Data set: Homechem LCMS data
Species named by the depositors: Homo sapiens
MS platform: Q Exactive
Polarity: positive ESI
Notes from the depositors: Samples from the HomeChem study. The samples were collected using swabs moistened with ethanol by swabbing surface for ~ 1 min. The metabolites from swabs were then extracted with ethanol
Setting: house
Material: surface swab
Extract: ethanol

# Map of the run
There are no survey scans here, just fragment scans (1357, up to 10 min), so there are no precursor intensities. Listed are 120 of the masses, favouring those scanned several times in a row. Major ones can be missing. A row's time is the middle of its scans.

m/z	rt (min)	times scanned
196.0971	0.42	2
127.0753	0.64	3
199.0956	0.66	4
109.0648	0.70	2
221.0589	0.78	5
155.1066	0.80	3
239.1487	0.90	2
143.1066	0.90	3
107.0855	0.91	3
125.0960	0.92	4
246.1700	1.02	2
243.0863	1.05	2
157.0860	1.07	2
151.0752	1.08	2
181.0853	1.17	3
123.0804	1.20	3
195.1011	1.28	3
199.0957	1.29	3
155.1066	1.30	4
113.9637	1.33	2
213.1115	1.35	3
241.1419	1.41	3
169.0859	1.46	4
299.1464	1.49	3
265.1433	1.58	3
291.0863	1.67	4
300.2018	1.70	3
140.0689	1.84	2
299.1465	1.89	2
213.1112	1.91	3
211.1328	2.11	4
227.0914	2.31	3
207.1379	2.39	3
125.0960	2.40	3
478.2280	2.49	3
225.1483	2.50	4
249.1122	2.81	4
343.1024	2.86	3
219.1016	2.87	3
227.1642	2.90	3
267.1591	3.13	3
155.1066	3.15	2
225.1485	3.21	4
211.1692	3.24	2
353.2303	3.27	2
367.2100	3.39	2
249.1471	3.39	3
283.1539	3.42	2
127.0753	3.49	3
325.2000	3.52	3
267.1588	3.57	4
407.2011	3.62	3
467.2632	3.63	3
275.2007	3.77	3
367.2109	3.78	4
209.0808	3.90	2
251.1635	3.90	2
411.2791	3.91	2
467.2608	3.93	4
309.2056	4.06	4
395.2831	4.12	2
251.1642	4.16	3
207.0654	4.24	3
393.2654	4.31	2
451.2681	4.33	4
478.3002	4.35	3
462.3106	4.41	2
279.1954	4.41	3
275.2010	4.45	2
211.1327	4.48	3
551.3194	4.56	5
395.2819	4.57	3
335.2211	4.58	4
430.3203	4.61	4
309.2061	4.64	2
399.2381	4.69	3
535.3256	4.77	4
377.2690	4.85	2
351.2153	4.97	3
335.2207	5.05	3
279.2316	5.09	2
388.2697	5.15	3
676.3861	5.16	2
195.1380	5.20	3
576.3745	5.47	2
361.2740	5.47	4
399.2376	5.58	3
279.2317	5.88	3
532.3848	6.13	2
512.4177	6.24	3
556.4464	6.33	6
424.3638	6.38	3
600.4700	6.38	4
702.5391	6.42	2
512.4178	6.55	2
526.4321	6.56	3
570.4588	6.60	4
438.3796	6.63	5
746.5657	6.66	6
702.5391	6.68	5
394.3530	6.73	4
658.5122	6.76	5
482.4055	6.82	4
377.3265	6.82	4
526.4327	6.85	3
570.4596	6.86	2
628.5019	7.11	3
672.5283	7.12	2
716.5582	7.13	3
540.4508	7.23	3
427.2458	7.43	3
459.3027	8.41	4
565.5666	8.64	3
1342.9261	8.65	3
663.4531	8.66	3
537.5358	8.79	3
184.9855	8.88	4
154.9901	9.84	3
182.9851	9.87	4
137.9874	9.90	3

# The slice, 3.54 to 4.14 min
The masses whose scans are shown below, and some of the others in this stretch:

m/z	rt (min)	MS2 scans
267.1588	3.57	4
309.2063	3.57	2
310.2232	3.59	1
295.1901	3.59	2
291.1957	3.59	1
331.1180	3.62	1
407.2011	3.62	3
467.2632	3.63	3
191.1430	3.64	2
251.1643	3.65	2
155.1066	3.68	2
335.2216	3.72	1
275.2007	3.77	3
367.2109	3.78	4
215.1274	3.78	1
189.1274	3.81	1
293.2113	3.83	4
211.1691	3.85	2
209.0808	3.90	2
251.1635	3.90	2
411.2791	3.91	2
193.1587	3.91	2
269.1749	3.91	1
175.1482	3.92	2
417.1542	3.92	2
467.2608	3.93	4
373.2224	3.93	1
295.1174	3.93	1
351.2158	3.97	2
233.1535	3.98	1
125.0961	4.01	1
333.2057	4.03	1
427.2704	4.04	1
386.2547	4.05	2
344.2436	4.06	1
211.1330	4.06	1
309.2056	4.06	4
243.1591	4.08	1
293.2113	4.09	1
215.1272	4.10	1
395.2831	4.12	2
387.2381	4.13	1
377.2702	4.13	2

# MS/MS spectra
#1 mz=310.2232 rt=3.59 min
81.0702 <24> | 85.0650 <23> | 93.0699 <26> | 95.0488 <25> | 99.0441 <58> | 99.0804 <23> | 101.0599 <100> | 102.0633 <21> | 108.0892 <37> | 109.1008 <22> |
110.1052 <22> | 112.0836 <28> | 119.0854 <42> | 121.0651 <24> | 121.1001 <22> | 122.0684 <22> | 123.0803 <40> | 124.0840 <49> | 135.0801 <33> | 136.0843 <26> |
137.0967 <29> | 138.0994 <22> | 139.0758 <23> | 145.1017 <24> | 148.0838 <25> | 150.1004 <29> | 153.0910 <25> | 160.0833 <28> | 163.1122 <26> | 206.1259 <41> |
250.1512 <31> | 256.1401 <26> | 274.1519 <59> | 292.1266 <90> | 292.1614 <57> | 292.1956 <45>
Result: Low-mass fragments fit 109.1008 C8H13+, 101.0599 C5H9O2+, 99.0804 C6H11O+, 99.0441 C5H7O2+, 93.0699 C7H9+, 85.0650 C5H9O+, 81.0702 C6H9+. Formula: undetermined. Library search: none.

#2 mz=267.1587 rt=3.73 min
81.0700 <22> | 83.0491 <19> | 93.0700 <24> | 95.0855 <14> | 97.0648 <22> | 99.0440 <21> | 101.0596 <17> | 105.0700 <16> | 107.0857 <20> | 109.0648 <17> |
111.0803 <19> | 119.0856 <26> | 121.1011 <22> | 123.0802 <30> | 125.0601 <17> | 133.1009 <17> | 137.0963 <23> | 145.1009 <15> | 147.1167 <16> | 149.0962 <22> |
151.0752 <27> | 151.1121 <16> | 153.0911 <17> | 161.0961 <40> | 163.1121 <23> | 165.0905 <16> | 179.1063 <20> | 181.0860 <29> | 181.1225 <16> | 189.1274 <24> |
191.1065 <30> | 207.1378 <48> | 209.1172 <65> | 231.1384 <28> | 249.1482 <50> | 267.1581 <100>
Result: Ion formula C15H23O4+; adduct and structure open. Confidence 1.00.
Peak formulas, by exact mass:
81.0700: C6H9+ loss of C9H14O4
83.0491: C5H7O+ loss of C10H16O3
93.0700: C7H9+ loss of C8H14O4
95.0855: C7H11+ loss of C8H12O4
97.0648: C6H9O+ loss of C9H14O3
99.0440: C5H7O2+ loss of C10H16O2
101.0596: C5H9O2+ loss of C10H14O2
105.0700: C8H9+ loss of C7H14O4
107.0857: C8H11+ loss of C7H12O4
109.0648: C7H9O+ loss of C8H14O3
111.0803: C7H11O+ loss of C8H12O3
119.0856: C9H11+ loss of C6H12O4
121.1011: C9H13+ loss of C6H10O4
123.0802: C8H11O+ loss of C7H12O3
125.0601: C7H9O2+ loss of C8H14O2
133.1009: C10H13+ loss of C5H10O4
137.0963: C9H13O+ loss of C6H10O3
145.1009: C11H13+ loss of C4H10O4
147.1167: C11H15+ loss of C4H8O4
149.0962: C10H13O+ loss of C5H10O3
151.0752: C9H11O2+ loss of C6H12O2
151.1121: C10H15O+ loss of C5H8O3
153.0911: C9H13O2+ loss of C6H10O2
161.0961: C11H13O+ loss of C4H10O3
163.1121: C11H15O+ loss of C4H8O3
165.0905: C10H13O2+ loss of C5H10O2
179.1063: C11H15O2+ loss of C4H8O2
181.0860: C10H13O3+ loss of C5H10O
181.1225: C11H17O2+ loss of C4H6O2
189.1274: C13H17O+ loss of C2H6O3
191.1065: C12H15O2+ loss of C3H8O2
207.1378: C13H19O2+ loss of C2H4O2
209.1172: C12H17O3+ loss of C3H6O
231.1384: C15H19O2+ loss of 2 H2O
249.1482: C15H21O3+ loss of H2O
267.1581: C15H23O4+ (precursor)

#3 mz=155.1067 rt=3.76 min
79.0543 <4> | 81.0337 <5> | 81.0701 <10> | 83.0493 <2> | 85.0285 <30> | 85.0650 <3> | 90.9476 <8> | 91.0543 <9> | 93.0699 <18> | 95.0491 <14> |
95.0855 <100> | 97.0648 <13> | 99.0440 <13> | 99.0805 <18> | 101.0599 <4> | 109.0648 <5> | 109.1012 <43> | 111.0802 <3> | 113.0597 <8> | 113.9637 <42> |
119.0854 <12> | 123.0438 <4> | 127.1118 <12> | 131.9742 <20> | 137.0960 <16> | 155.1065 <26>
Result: Likely formula C9H14O2 ([M+H]+, ion C9H15O2+). Confidence 0.92.
Peak formulas, by exact mass:
81.0337: C5H5O+ loss of C4H10O
81.0701: C6H9+ loss of C3H6O2
85.0285: C4H5O2+ loss of C5H10
91.0543: C7H7+
93.0699: C7H9+ loss of C2H6O2
95.0491: C6H7O+ loss of C3H8O
95.0855: C7H11+ loss of C2H4O2
97.0648: C6H9O+ loss of C3H6O
99.0440: C5H7O2+ loss of C4H8
99.0805: C6H11O+ loss of C3H4O
109.0648: C7H9O+ loss of C2H6O
109.1012: C8H13+ loss of CH2O2
113.0597: C6H9O2+ loss of C3H6
119.0854: C9H11+ loss of 2 H2O
127.1118: C8H15O+ loss of CO
137.0960: C9H13O+ loss of H2O
155.1065: C9H15O2+ (precursor)
Chance of each structure for C9H14O2 [M+H]+:
5-pent-1-enyloxolan-2-one, CCCC=CC1CCC(=O)O1 (14%)
5-(3-methylbut-1-enyl)oxolan-2-one, CC(C)C=CC1CCC(=O)O1 (4%)
other (82%)

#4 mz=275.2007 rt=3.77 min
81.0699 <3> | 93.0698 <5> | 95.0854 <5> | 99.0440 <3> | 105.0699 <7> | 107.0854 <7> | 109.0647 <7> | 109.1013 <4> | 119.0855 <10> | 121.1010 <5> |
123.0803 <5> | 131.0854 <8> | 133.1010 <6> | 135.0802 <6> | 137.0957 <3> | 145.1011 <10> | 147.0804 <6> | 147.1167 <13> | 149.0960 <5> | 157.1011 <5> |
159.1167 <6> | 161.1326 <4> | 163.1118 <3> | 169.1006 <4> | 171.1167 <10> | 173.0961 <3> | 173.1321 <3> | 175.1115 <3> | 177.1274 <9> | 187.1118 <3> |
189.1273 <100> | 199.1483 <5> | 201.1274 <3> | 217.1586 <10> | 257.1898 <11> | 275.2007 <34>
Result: Ion formula C18H27O2+; adduct and structure open. Confidence 1.00.
Peak formulas, by exact mass:
93.0698: C7H9+ loss of C11H18O2
95.0854: C7H11+ loss of C11H16O2
105.0699: C8H9+ loss of C10H18O2
107.0854: C8H11+ loss of C10H16O2
109.0647: C7H9O+ loss of C11H18O
109.1013: C8H13+ loss of C10H14O2
119.0855: C9H11+ loss of C9H16O2
121.1010: C9H13+ loss of C9H14O2
123.0803: C8H11O+ loss of C10H16O
131.0854: C10H11+ loss of C8H16O2
133.1010: C10H13+ loss of C8H14O2
135.0802: C9H11O+ loss of C9H16O
145.1011: C11H13+ loss of C7H14O2
147.0804: C10H11O+ loss of C8H16O
147.1167: C11H15+ loss of C7H12O2
149.0960: C10H13O+ loss of C8H14O
157.1011: C12H13+ loss of C6H14O2
159.1167: C12H15+ loss of C6H12O2
171.1167: C13H15+ loss of C5H12O2
177.1274: C12H17O+ loss of C6H10O
189.1273: C13H17O+ loss of C5H10O
199.1483: C15H19+ loss of C3H8O2
217.1586: C15H21O+ loss of C3H6O
257.1898: C18H25O+ loss of H2O
275.2007: C18H27O2+ (precursor)

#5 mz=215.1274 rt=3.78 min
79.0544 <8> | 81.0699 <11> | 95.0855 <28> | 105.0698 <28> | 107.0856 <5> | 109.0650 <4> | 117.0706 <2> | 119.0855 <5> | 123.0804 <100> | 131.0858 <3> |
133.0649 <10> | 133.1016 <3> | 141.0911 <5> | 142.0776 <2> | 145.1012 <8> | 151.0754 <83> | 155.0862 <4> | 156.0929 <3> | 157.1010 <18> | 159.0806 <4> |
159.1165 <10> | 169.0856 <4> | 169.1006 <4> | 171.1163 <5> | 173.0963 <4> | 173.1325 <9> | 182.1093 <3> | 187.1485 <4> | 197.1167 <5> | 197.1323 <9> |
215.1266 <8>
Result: Ion formula C11H19O4+; adduct and structure open. May be an in-source fragment. Confidence 1.00.
Peak formulas, by exact mass:
79.0544: C6H7+ loss of C5H12O4
81.0699: C6H9+ loss of C5H10O4
95.0855: C7H11+ loss of C4H8O4
105.0698: C8H9+
107.0856: C8H11+ loss of C3H8O4
119.0855: C9H11+
123.0804: C8H11O+ loss of C3H8O3
133.0649: C9H9O+
141.0911: C8H13O2+ loss of C3H6O2
151.0754: C9H11O2+
169.0856: C9H13O3+ loss of C2H6O
197.1167: C11H17O3+ loss of H2O
215.1266: C11H19O4+ (precursor)

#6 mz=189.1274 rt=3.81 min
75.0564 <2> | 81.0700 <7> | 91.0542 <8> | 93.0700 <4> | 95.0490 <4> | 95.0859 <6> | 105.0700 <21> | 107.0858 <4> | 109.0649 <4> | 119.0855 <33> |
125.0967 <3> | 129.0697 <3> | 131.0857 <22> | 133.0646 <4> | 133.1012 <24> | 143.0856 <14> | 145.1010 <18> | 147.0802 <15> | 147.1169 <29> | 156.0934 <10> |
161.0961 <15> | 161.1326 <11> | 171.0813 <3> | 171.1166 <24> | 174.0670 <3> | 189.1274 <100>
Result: Ion formula C13H17O+; adduct and structure open. Confidence 1.00.
Peak formulas, by exact mass:
81.0700: C6H9+ loss of C7H8O
91.0542: C7H7+ loss of C6H10O
93.0700: C7H9+ loss of C6H8O
95.0490: C6H7O+ loss of C7H10
95.0859: C7H11+ loss of C6H6O
105.0700: C8H9+ loss of C5H8O
107.0858: C8H11+ loss of C5H6O
109.0649: C7H9O+ loss of C6H8
119.0855: C9H11+ loss of C4H6O
125.0967: C8H13O+ loss of C5H4
129.0697: C10H9+ loss of C3H8O
131.0857: C10H11+ loss of C3H6O
133.0646: C9H9O+ loss of C4H8
133.1012: C10H13+ loss of C3H4O
143.0856: C11H11+ loss of C2H6O
145.1010: C11H13+ loss of C2H4O
147.0802: C10H11O+ loss of C3H6
147.1169: C11H15+ loss of C2H2O
156.0934: C12H12+•
161.0961: C11H13O+ loss of C2H4
161.1326: C12H17+ loss of CO
171.1166: C13H15+ loss of H2O
189.1274: C13H17O+ (precursor)

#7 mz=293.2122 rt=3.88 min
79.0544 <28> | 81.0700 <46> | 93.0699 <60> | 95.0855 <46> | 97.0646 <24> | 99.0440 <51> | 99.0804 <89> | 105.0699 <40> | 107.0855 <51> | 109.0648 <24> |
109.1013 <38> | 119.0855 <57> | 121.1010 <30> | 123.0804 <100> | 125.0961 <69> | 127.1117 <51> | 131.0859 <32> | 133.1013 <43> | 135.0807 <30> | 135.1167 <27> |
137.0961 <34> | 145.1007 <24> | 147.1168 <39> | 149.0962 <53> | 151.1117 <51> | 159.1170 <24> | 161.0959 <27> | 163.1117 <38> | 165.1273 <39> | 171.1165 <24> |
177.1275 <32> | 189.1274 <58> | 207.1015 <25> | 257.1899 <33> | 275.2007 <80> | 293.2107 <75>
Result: Ion formula C18H29O3+; adduct and structure open. Confidence 1.00.
Peak formulas, by exact mass:
79.0544: C6H7+
81.0700: C6H9+
93.0699: C7H9+
95.0855: C7H11+ loss of C11H18O3
97.0646: C6H9O+ loss of C12H20O2
99.0440: C5H7O2+ loss of C13H22O
99.0804: C6H11O+ loss of C12H18O2
105.0699: C8H9+ loss of C10H20O3
107.0855: C8H11+ loss of C10H18O3
109.0648: C7H9O+ loss of C11H20O2
109.1013: C8H13+ loss of C10H16O3
119.0855: C9H11+ loss of C9H18O3
121.1010: C9H13+ loss of C9H16O3
123.0804: C8H11O+ loss of C10H18O2
125.0961: C8H13O+ loss of C10H16O2
127.1117: C8H15O+ loss of C10H14O2
131.0859: C10H11+ loss of C8H18O3
133.1013: C10H13+ loss of C8H16O3
135.0807: C9H11O+ loss of C9H18O2
135.1167: C10H15+ loss of C8H14O3
137.0961: C9H13O+ loss of C9H16O2
145.1007: C11H13+ loss of C7H16O3
147.1168: C11H15+ loss of C7H14O3
149.0962: C10H13O+ loss of C8H16O2
151.1117: C10H15O+ loss of C8H14O2
159.1170: C12H15+ loss of C6H14O3
161.0959: C11H13O+ loss of C7H16O2
163.1117: C11H15O+ loss of C7H14O2
165.1273: C11H17O+ loss of C7H12O2
177.1275: C12H17O+ loss of C6H12O2
189.1274: C13H17O+ loss of C5H12O2
207.1015: C12H15O3+ loss of C6H14
257.1899: C18H25O+ loss of 2 H2O
275.2007: C18H27O2+ loss of H2O
293.2107: C18H29O3+ (precursor)

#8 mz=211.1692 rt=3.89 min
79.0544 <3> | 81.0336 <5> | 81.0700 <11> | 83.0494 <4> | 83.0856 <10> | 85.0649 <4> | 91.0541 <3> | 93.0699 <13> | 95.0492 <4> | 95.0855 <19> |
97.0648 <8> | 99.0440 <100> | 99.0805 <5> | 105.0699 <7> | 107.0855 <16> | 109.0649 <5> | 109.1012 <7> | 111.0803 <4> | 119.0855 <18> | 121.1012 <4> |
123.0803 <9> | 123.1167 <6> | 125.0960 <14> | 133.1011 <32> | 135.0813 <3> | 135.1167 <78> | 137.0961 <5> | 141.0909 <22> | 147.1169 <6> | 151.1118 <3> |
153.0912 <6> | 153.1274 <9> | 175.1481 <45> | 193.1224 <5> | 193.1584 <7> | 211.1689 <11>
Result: Likely formula C13H22O2 ([M+H]+, ion C13H23O2+). Confidence 0.98.
Peak formulas, by exact mass:
81.0336: C5H5O+ loss of C8H18O
81.0700: C6H9+ loss of C7H14O2
83.0856: C6H11+ loss of C7H12O2
93.0699: C7H9+ loss of C6H14O2
95.0492: C6H7O+ loss of C7H16O
95.0855: C7H11+ loss of C6H12O2
97.0648: C6H9O+ loss of C7H14O
99.0440: C5H7O2+ loss of C8H16
99.0805: C6H11O+ loss of C7H12O
105.0699: C8H9+
107.0855: C8H11+ loss of C5H12O2
109.0649: C7H9O+ loss of C6H14O
109.1012: C8H13+ loss of C5H10O2
123.0803: C8H11O+ loss of C5H12O
123.1167: C9H15+ loss of C4H8O2
125.0960: C8H13O+ loss of C5H10O
133.1011: C10H13+
135.1167: C10H15+ loss of C3H8O2
137.0961: C9H13O+ loss of C4H10O
141.0909: C8H13O2+ loss of C5H10
147.1169: C11H15+
153.0912: C9H13O2+ loss of C4H10
153.1274: C10H17O+ loss of C3H6O
175.1481: C13H19+ loss of 2 H2O
193.1584: C13H21O+ loss of H2O
211.1689: C13H23O2+ (precursor)

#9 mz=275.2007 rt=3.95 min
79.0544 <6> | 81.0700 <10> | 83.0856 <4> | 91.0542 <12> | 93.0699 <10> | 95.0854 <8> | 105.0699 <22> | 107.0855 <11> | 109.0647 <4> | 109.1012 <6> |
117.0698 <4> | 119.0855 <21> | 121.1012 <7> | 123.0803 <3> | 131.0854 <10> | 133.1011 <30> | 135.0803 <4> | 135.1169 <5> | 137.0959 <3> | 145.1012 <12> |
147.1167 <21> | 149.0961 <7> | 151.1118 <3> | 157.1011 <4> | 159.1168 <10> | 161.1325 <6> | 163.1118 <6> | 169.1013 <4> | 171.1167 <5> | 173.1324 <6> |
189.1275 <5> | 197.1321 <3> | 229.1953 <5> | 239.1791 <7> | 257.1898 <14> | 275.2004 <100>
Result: Ion formula C18H27O2+; adduct and structure open. Confidence 1.00.
Peak formulas, by exact mass:
79.0544: C6H7+ loss of C12H20O2
81.0700: C6H9+ loss of C12H18O2
83.0856: C6H11+ loss of C12H16O2
91.0542: C7H7+ loss of C11H20O2
93.0699: C7H9+ loss of C11H18O2
95.0854: C7H11+ loss of C11H16O2
105.0699: C8H9+ loss of C10H18O2
107.0855: C8H11+ loss of C10H16O2
109.0647: C7H9O+ loss of C11H18O
109.1012: C8H13+ loss of C10H14O2
117.0698: C9H9+ loss of C9H18O2
119.0855: C9H11+ loss of C9H16O2
121.1012: C9H13+ loss of C9H14O2
123.0803: C8H11O+ loss of C10H16O
131.0854: C10H11+ loss of C8H16O2
133.1011: C10H13+ loss of C8H14O2
135.0803: C9H11O+ loss of C9H16O
135.1169: C10H15+ loss of C8H12O2
137.0959: C9H13O+ loss of C9H14O
145.1012: C11H13+ loss of C7H14O2
147.1167: C11H15+ loss of C7H12O2
149.0961: C10H13O+ loss of C8H14O
151.1118: C10H15O+ loss of C8H12O
157.1011: C12H13+ loss of C6H14O2
159.1168: C12H15+ loss of C6H12O2
161.1325: C12H17+ loss of C6H10O2
163.1118: C11H15O+ loss of C7H12O
171.1167: C13H15+ loss of C5H12O2
173.1324: C13H17+ loss of C5H10O2
189.1275: C13H17O+ loss of C5H10O
197.1321: C15H17+
229.1953: C17H25+ loss of CH2O2
239.1791: C18H23+ loss of 2 H2O
257.1898: C18H25O+ loss of H2O
275.2004: C18H27O2+ (precursor)

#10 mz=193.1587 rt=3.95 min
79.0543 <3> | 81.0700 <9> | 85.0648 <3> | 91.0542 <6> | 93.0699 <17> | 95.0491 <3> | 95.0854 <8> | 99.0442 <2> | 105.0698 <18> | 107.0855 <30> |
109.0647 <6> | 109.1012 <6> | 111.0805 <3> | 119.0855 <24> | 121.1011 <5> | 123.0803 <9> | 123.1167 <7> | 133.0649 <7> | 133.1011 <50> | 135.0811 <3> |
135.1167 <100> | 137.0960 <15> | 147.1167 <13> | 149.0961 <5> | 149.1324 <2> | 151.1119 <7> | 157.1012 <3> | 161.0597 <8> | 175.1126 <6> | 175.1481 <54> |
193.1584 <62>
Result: Comes out with scan 8, and the two masses fit one molecule, C13H22O2, as [M+H]+ there and [M+H-H2O]+ here. The ion is then C13H21O+.
Peak formulas, by exact mass:
81.0700: C6H9+ loss of C7H12O
91.0542: C7H7+ loss of C6H14O
93.0699: C7H9+ loss of C6H12O
95.0854: C7H11+ loss of C6H10O
105.0698: C8H9+ loss of C5H12O
107.0855: C8H11+ loss of C5H10O
109.0647: C7H9O+ loss of C6H12
109.1012: C8H13+ loss of C5H8O
119.0855: C9H11+ loss of C4H10O
121.1011: C9H13+ loss of C4H8O
123.0803: C8H11O+ loss of C5H10
123.1167: C9H15+ loss of C4H6O
133.1011: C10H13+ loss of C3H8O
135.1167: C10H15+ loss of C3H6O
137.0960: C9H13O+ loss of C4H8
147.1167: C11H15+ loss of C2H6O
149.0961: C10H13O+ loss of C3H8
151.1119: C10H15O+ loss of C3H6
175.1481: C13H19+ loss of H2O
193.1584: C13H21O+ (precursor)
Chance of each structure for C13H20O [M+H]+:
Ionone, CC(=O)C=CC1C(C)=CCCC1(C)C (10%)
1-(3-methyl-6-prop-1-en-2-ylcyclohex-2-en-1-yl)propan-2-one, C=C(C)C1CCC(C)=CC1CC(C)=O (5%)
pseudoionone, CC(=O)C=CC=C(C)CCC=C(C)C (4%)
other (81%)

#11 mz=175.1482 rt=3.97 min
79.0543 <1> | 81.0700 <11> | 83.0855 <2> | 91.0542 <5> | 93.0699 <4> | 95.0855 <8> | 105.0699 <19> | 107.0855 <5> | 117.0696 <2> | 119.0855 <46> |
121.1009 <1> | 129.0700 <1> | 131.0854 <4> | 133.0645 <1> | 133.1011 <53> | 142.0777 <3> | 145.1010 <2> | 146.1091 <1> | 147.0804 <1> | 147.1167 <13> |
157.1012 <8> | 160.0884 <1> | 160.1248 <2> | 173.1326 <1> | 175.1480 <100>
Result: Elutes with scan 8, and the two masses fit one molecule, C13H22O2, as [M+H]+ there and [M+H-2H2O]+ here. So this ion is probably C13H19+.
Peak formulas, by exact mass:
81.0700: C6H9+ loss of C7H10
91.0542: C7H7+ loss of C6H12
93.0699: C7H9+ loss of C6H10
95.0855: C7H11+ loss of C6H8
105.0699: C8H9+ loss of C5H10
107.0855: C8H11+ loss of C5H8
119.0855: C9H11+ loss of C4H8
131.0854: C10H11+ loss of C3H8
133.1011: C10H13+ loss of C3H6
145.1010: C11H13+ loss of C2H6
147.1167: C11H15+ loss of C2H4
175.1480: C13H19+ (precursor)
Chance of each structure for C13H20O [M+H-H2O]+:
2,5,5-trimethyl-1,3,6,7-tetrahydronaphthalen-2-ol, CC1(O)CC=C2C(=CCCC2(C)C)C1 (12%)
CC1=CC2=CC(O)CC(C)(C)C2CC1 (in silico) (3%)
other (85%)

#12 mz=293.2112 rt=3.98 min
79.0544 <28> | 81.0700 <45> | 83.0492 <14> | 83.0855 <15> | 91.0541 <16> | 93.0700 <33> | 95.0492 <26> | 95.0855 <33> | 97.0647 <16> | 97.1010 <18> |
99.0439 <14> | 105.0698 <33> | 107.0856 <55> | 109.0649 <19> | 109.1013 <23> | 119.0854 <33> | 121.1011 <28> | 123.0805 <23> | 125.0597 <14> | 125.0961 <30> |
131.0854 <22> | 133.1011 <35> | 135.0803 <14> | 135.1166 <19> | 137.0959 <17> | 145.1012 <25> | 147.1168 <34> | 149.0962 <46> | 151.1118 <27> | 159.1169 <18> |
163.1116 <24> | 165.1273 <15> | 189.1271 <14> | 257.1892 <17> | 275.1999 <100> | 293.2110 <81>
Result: Ion formula C18H29O3+; adduct and structure open. Confidence 1.00.
Peak formulas, by exact mass:
79.0544: C6H7+
81.0700: C6H9+
83.0492: C5H7O+
83.0855: C6H11+
91.0541: C7H7+
93.0700: C7H9+
95.0492: C6H7O+ loss of C12H22O2
95.0855: C7H11+ loss of C11H18O3
97.0647: C6H9O+ loss of C12H20O2
97.1010: C7H13+ loss of C11H16O3
99.0439: C5H7O2+ loss of C13H22O
105.0698: C8H9+ loss of C10H20O3
107.0856: C8H11+ loss of C10H18O3
109.0649: C7H9O+ loss of C11H20O2
109.1013: C8H13+ loss of C10H16O3
119.0854: C9H11+ loss of C9H18O3
121.1011: C9H13+ loss of C9H16O3
123.0805: C8H11O+ loss of C10H18O2
125.0597: C7H9O2+ loss of C11H20O
125.0961: C8H13O+ loss of C10H16O2
131.0854: C10H11+ loss of C8H18O3
133.1011: C10H13+ loss of C8H16O3
135.0803: C9H11O+ loss of C9H18O2
135.1166: C10H15+ loss of C8H14O3
137.0959: C9H13O+ loss of C9H16O2
145.1012: C11H13+ loss of C7H16O3
147.1168: C11H15+ loss of C7H14O3
149.0962: C10H13O+ loss of C8H16O2
151.1118: C10H15O+ loss of C8H14O2
159.1169: C12H15+ loss of C6H14O3
163.1116: C11H15O+ loss of C7H14O2
165.1273: C11H17O+ loss of C7H12O2
189.1271: C13H17O+ loss of C5H12O2
257.1892: C18H25O+ loss of 2 H2O
275.1999: C18H27O2+ loss of H2O
293.2110: C18H29O3+ (precursor)

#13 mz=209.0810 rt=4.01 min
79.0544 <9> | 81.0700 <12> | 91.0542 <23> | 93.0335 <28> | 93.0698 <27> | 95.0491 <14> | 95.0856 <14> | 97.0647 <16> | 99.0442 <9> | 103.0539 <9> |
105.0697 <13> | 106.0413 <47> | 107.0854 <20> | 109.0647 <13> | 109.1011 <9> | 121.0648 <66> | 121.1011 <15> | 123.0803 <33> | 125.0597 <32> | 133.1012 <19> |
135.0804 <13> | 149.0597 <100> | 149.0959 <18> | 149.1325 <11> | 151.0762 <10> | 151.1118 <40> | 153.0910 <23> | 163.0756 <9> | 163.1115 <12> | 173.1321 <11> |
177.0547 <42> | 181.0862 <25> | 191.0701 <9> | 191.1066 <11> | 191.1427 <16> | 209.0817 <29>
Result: Ion formula C11H13O4+; adduct and structure open. Confidence 1.00.
Peak formulas, by exact mass:
79.0544: C6H7+ loss of C5H6O4
81.0700: C6H9+ loss of C5H4O4
91.0542: C7H7+ loss of C4H6O4
93.0335: C6H5O+ loss of C5H8O3
93.0698: C7H9+ loss of C4H4O4
95.0491: C6H7O+ loss of C5H6O3
95.0856: C7H11+ loss of C4H2O4
97.0647: C6H9O+ loss of C5H4O3
99.0442: C5H7O2+ loss of C6H6O2
103.0539: C8H7+ loss of C3H6O4
105.0697: C8H9+ loss of C3H4O4
106.0413: C7H6O+•
107.0854: C8H11+ loss of C3H2O4
109.0647: C7H9O+ loss of C4H4O3
109.1011: C8H13+ loss of C3O4
121.0648: C8H9O+ loss of C3H4O3
121.1011: C9H13+ loss of C2O4
123.0803: C8H11O+ loss of C3H2O3
125.0597: C7H9O2+ loss of C4H4O2
135.0804: C9H11O+ loss of C2H2O3
149.0597: C9H9O2+ loss of C2H4O2
151.0762: C9H11O2+ loss of C2H2O2
153.0910: C9H13O2+ loss of C2O2
163.0756: C10H11O2+ loss of CH2O2
177.0547: C10H9O3+ loss of CH4O
181.0862: C10H13O3+ loss of CO
191.0701: C11H11O3+ loss of H2O
209.0817: C11H13O4+ (precursor)

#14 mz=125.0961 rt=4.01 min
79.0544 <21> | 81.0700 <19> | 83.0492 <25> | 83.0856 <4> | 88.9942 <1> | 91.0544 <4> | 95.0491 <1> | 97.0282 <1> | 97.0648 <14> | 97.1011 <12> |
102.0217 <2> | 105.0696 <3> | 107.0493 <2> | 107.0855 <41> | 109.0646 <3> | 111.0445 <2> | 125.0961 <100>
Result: Ion formula C8H13O+; adduct and structure open. Confidence 1.00. Class: Organooxygen compounds.
Peak formulas, by exact mass:
79.0544: C6H7+ loss of C2H6O
81.0700: C6H9+ loss of C2H4O
83.0492: C5H7O+ loss of C3H6
83.0856: C6H11+ loss of C2H2O
91.0544: C7H7+
97.0648: C6H9O+ loss of C2H4
97.1011: C7H13+ loss of CO
107.0855: C8H11+ loss of H2O
109.0646: C7H9O+ loss of CH4
125.0961: C8H13O+ (precursor)

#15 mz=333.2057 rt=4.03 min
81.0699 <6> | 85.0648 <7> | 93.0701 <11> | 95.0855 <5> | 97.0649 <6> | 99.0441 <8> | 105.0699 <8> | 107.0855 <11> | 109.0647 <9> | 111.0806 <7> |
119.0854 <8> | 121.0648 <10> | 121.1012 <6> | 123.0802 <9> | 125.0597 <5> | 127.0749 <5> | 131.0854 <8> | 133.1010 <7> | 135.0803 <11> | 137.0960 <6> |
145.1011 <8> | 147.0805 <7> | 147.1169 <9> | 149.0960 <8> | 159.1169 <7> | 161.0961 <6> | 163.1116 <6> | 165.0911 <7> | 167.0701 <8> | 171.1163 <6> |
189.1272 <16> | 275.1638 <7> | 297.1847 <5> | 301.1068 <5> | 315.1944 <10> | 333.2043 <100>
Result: Ion formula C20H29O4+; adduct and structure open. Confidence 1.00.
Peak formulas, by exact mass:
81.0699: C6H9+
85.0648: C5H9O+
93.0701: C7H9+
95.0855: C7H11+
97.0649: C6H9O+
99.0441: C5H7O2+
105.0699: C8H9+
107.0855: C8H11+
109.0647: C7H9O+
111.0806: C7H11O+
119.0854: C9H11+
121.0648: C8H9O+
121.1012: C9H13+
123.0802: C8H11O+
125.0597: C7H9O2+
127.0749: C7H11O2+
131.0854: C10H11+
133.1010: C10H13+
135.0803: C9H11O+ loss of C11H18O3
137.0960: C9H13O+ loss of C11H16O3
145.1011: C11H13+ loss of C9H16O4
147.0805: C10H11O+ loss of C10H18O3
147.1169: C11H15+ loss of C9H14O4
149.0960: C10H13O+ loss of C10H16O3
159.1169: C12H15+ loss of C8H14O4
161.0961: C11H13O+ loss of C9H16O3
163.1116: C11H15O+ loss of C9H14O3
165.0911: C10H13O2+ loss of C10H16O2
167.0701: C9H11O3+ loss of C11H18O
171.1163: C13H15+ loss of C7H14O4
189.1272: C13H17O+ loss of C7H12O3
275.1638: C17H23O3+ loss of C3H6O
297.1847: C20H25O2+ loss of 2 H2O
315.1944: C20H27O3+ loss of H2O
333.2043: C20H29O4+ (precursor)

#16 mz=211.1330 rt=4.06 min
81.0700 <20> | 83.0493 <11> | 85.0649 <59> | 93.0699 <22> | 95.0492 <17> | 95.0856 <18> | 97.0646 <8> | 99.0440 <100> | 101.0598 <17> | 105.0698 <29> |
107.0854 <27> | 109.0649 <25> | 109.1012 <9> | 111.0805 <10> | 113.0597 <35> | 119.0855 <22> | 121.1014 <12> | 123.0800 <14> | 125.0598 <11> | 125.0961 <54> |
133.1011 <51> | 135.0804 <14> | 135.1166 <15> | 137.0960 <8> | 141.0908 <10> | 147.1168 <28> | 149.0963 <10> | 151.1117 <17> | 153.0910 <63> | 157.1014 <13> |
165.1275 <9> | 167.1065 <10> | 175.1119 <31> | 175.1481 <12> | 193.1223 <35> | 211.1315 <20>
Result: Ion formula C12H19O3+; adduct and structure open. Confidence 1.00.
Peak formulas, by exact mass:
81.0700: C6H9+ loss of C6H10O3
83.0493: C5H7O+ loss of C7H12O2
85.0649: C5H9O+ loss of C7H10O2
93.0699: C7H9+ loss of C5H10O3
95.0492: C6H7O+ loss of C6H12O2
95.0856: C7H11+ loss of C5H8O3
97.0646: C6H9O+ loss of C6H10O2
99.0440: C5H7O2+ loss of C7H12O
101.0598: C5H9O2+ loss of C7H10O
105.0698: C8H9+ loss of C4H10O3
107.0854: C8H11+ loss of C4H8O3
109.0649: C7H9O+ loss of C5H10O2
109.1012: C8H13+ loss of C4H6O3
111.0805: C7H11O+ loss of C5H8O2
113.0597: C6H9O2+ loss of C6H10O
119.0855: C9H11+ loss of C3H8O3
121.1014: C9H13+ loss of C3H6O3
123.0800: C8H11O+ loss of C4H8O2
125.0598: C7H9O2+ loss of C5H10O
125.0961: C8H13O+ loss of C4H6O2
133.1011: C10H13+ loss of C2H6O3
135.0804: C9H11O+ loss of C3H8O2
135.1166: C10H15+ loss of C2H4O3
137.0960: C9H13O+ loss of C3H6O2
141.0908: C8H13O2+ loss of C4H6O
147.1168: C11H15+ loss of CH2O2 + H2O
149.0963: C10H13O+ loss of C2H6O2
151.1117: C10H15O+ loss of C2H4O2
153.0910: C9H13O2+ loss of C3H6O
157.1014: C12H13+ loss of 3 H2O
165.1275: C11H17O+ loss of CH2O2
167.1065: C10H15O2+ loss of C2H4O
175.1119: C12H15O+ loss of 2 H2O
193.1223: C12H17O2+ loss of H2O
211.1315: C12H19O3+ (precursor)

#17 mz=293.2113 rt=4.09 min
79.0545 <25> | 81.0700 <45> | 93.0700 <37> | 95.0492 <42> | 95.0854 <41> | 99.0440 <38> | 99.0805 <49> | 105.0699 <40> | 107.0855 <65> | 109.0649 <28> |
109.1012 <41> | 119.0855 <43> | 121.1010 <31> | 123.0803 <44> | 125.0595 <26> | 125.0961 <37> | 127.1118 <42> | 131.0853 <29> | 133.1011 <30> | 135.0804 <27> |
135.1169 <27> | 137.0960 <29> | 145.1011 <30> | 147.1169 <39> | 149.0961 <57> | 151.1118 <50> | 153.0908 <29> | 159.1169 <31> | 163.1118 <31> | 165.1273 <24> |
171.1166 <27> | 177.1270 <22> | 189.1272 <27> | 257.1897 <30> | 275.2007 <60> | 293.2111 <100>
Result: Ion formula C18H29O3+; adduct and structure open. Confidence 1.00. Class: Fatty Acyls.
Peak formulas, by exact mass:
79.0545: C6H7+
81.0700: C6H9+
93.0700: C7H9+
95.0492: C6H7O+ loss of C12H22O2
95.0854: C7H11+ loss of C11H18O3
99.0440: C5H7O2+ loss of C13H22O
99.0805: C6H11O+ loss of C12H18O2
105.0699: C8H9+ loss of C10H20O3
107.0855: C8H11+ loss of C10H18O3
109.0649: C7H9O+ loss of C11H20O2
109.1012: C8H13+ loss of C10H16O3
119.0855: C9H11+ loss of C9H18O3
121.1010: C9H13+ loss of C9H16O3
123.0803: C8H11O+ loss of C10H18O2
125.0595: C7H9O2+ loss of C11H20O
125.0961: C8H13O+ loss of C10H16O2
127.1118: C8H15O+ loss of C10H14O2
131.0853: C10H11+ loss of C8H18O3
133.1011: C10H13+ loss of C8H16O3
135.0804: C9H11O+ loss of C9H18O2
135.1169: C10H15+ loss of C8H14O3
137.0960: C9H13O+ loss of C9H16O2
145.1011: C11H13+ loss of C7H16O3
147.1169: C11H15+ loss of C7H14O3
149.0961: C10H13O+ loss of C8H16O2
151.1118: C10H15O+ loss of C8H14O2
153.0908: C9H13O2+ loss of C9H16O
159.1169: C12H15+ loss of C6H14O3
163.1118: C11H15O+ loss of C7H14O2
165.1273: C11H17O+ loss of C7H12O2
177.1270: C12H17O+ loss of C6H12O2
189.1272: C13H17O+ loss of C5H12O2
257.1897: C18H25O+ loss of 2 H2O
275.2007: C18H27O2+ loss of H2O
293.2111: C18H29O3+ (precursor)

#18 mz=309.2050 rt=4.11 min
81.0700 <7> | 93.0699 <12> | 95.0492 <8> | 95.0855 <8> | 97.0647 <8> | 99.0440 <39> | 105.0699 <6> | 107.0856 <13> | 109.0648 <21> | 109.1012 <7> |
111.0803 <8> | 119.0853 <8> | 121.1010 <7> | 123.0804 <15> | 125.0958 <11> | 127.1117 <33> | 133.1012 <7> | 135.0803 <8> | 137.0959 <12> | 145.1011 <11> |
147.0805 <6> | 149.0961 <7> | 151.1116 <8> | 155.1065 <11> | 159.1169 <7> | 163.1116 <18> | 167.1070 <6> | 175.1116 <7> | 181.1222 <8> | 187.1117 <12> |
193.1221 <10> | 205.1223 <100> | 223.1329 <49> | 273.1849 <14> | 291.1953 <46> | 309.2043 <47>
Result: Ion formula C18H29O4+; adduct and structure open. Confidence 0.99.
Peak formulas, by exact mass:
81.0700: C6H9+
93.0699: C7H9+
95.0492: C6H7O+
95.0855: C7H11+
97.0647: C6H9O+
99.0440: C5H7O2+
105.0699: C8H9+
107.0856: C8H11+
109.0648: C7H9O+
109.1012: C8H13+
111.0803: C7H11O+ loss of C11H18O3
119.0853: C9H11+ loss of C9H18O4
121.1010: C9H13+ loss of C9H16O4
123.0804: C8H11O+ loss of C10H18O3
125.0958: C8H13O+ loss of C10H16O3
127.1117: C8H15O+ loss of C10H14O3
133.1012: C10H13+ loss of C8H16O4
135.0803: C9H11O+ loss of C9H18O3
137.0959: C9H13O+ loss of C9H16O3
145.1011: C11H13+ loss of C7H16O4
147.0805: C10H11O+ loss of C8H18O3
149.0961: C10H13O+ loss of C8H16O3
151.1116: C10H15O+ loss of C8H14O3
155.1065: C9H15O2+ loss of C9H14O2
159.1169: C12H15+ loss of C6H14O4
163.1116: C11H15O+ loss of C7H14O3
167.1070: C10H15O2+ loss of C8H14O2
175.1116: C12H15O+ loss of C6H14O3
181.1222: C11H17O2+ loss of C7H12O2
193.1221: C12H17O2+ loss of C6H12O2
205.1223: C13H17O2+ loss of C5H12O2
223.1329: C13H19O3+ loss of C5H10O
273.1849: C18H25O2+ loss of 2 H2O
291.1953: C18H27O3+ loss of H2O
309.2043: C18H29O4+ (precursor)

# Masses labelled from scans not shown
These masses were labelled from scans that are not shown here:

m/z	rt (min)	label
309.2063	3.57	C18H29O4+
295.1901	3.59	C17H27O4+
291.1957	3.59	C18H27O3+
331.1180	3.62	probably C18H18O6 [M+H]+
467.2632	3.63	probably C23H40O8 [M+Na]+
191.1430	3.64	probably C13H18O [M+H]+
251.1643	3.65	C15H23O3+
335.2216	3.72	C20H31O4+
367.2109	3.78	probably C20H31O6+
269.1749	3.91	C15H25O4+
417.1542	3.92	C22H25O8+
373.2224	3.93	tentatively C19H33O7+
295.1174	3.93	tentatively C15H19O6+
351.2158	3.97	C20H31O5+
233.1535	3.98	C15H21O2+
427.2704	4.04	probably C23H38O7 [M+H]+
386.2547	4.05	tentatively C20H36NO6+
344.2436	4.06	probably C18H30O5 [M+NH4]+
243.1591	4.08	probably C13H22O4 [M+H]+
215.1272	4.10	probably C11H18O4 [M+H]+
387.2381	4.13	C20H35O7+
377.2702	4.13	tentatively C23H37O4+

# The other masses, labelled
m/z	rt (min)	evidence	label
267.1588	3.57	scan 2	C15H23O4+
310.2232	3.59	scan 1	unassigned
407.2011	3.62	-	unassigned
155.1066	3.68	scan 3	probably C9H14O2 [M+H]+
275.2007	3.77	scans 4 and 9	C18H27O2+
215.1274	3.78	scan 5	C11H19O4+
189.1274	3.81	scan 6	C13H17O+
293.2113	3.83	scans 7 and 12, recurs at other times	C18H29O3+ (perhaps background, or a peak's tail)
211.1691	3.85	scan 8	probably C13H22O2 [M+H]+
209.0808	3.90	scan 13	C11H13O4+
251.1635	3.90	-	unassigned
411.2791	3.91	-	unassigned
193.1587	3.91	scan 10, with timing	probably [M+H-H2O]+ of the molecule that gives 211.1691 (C13H22O2)
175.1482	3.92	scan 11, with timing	probably [M+H-2H2O]+ of the molecule that gives 211.1691 (C13H22O2)
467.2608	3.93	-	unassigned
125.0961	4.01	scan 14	C8H13O+
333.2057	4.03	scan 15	C20H29O4+
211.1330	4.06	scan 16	C12H19O3+
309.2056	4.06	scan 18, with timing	probably [M+H-H2O]+ of the molecule that gives 344.2436 (C18H30O5)
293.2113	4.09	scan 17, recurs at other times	C18H29O3+ (perhaps background, or a peak's tail)
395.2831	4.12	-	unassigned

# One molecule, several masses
- At 3.85 min, 3 masses probably come from one molecule, C13H22O2: 211.1691 [M+H]+, 193.1587 [M+H-H2O]+ and 175.1482 [M+H-2H2O]+.
- At 4.06 min, 2 masses probably come from one molecule, C18H30O5: 344.2436 [M+NH4]+ and 309.2056 [M+H-H2O]+.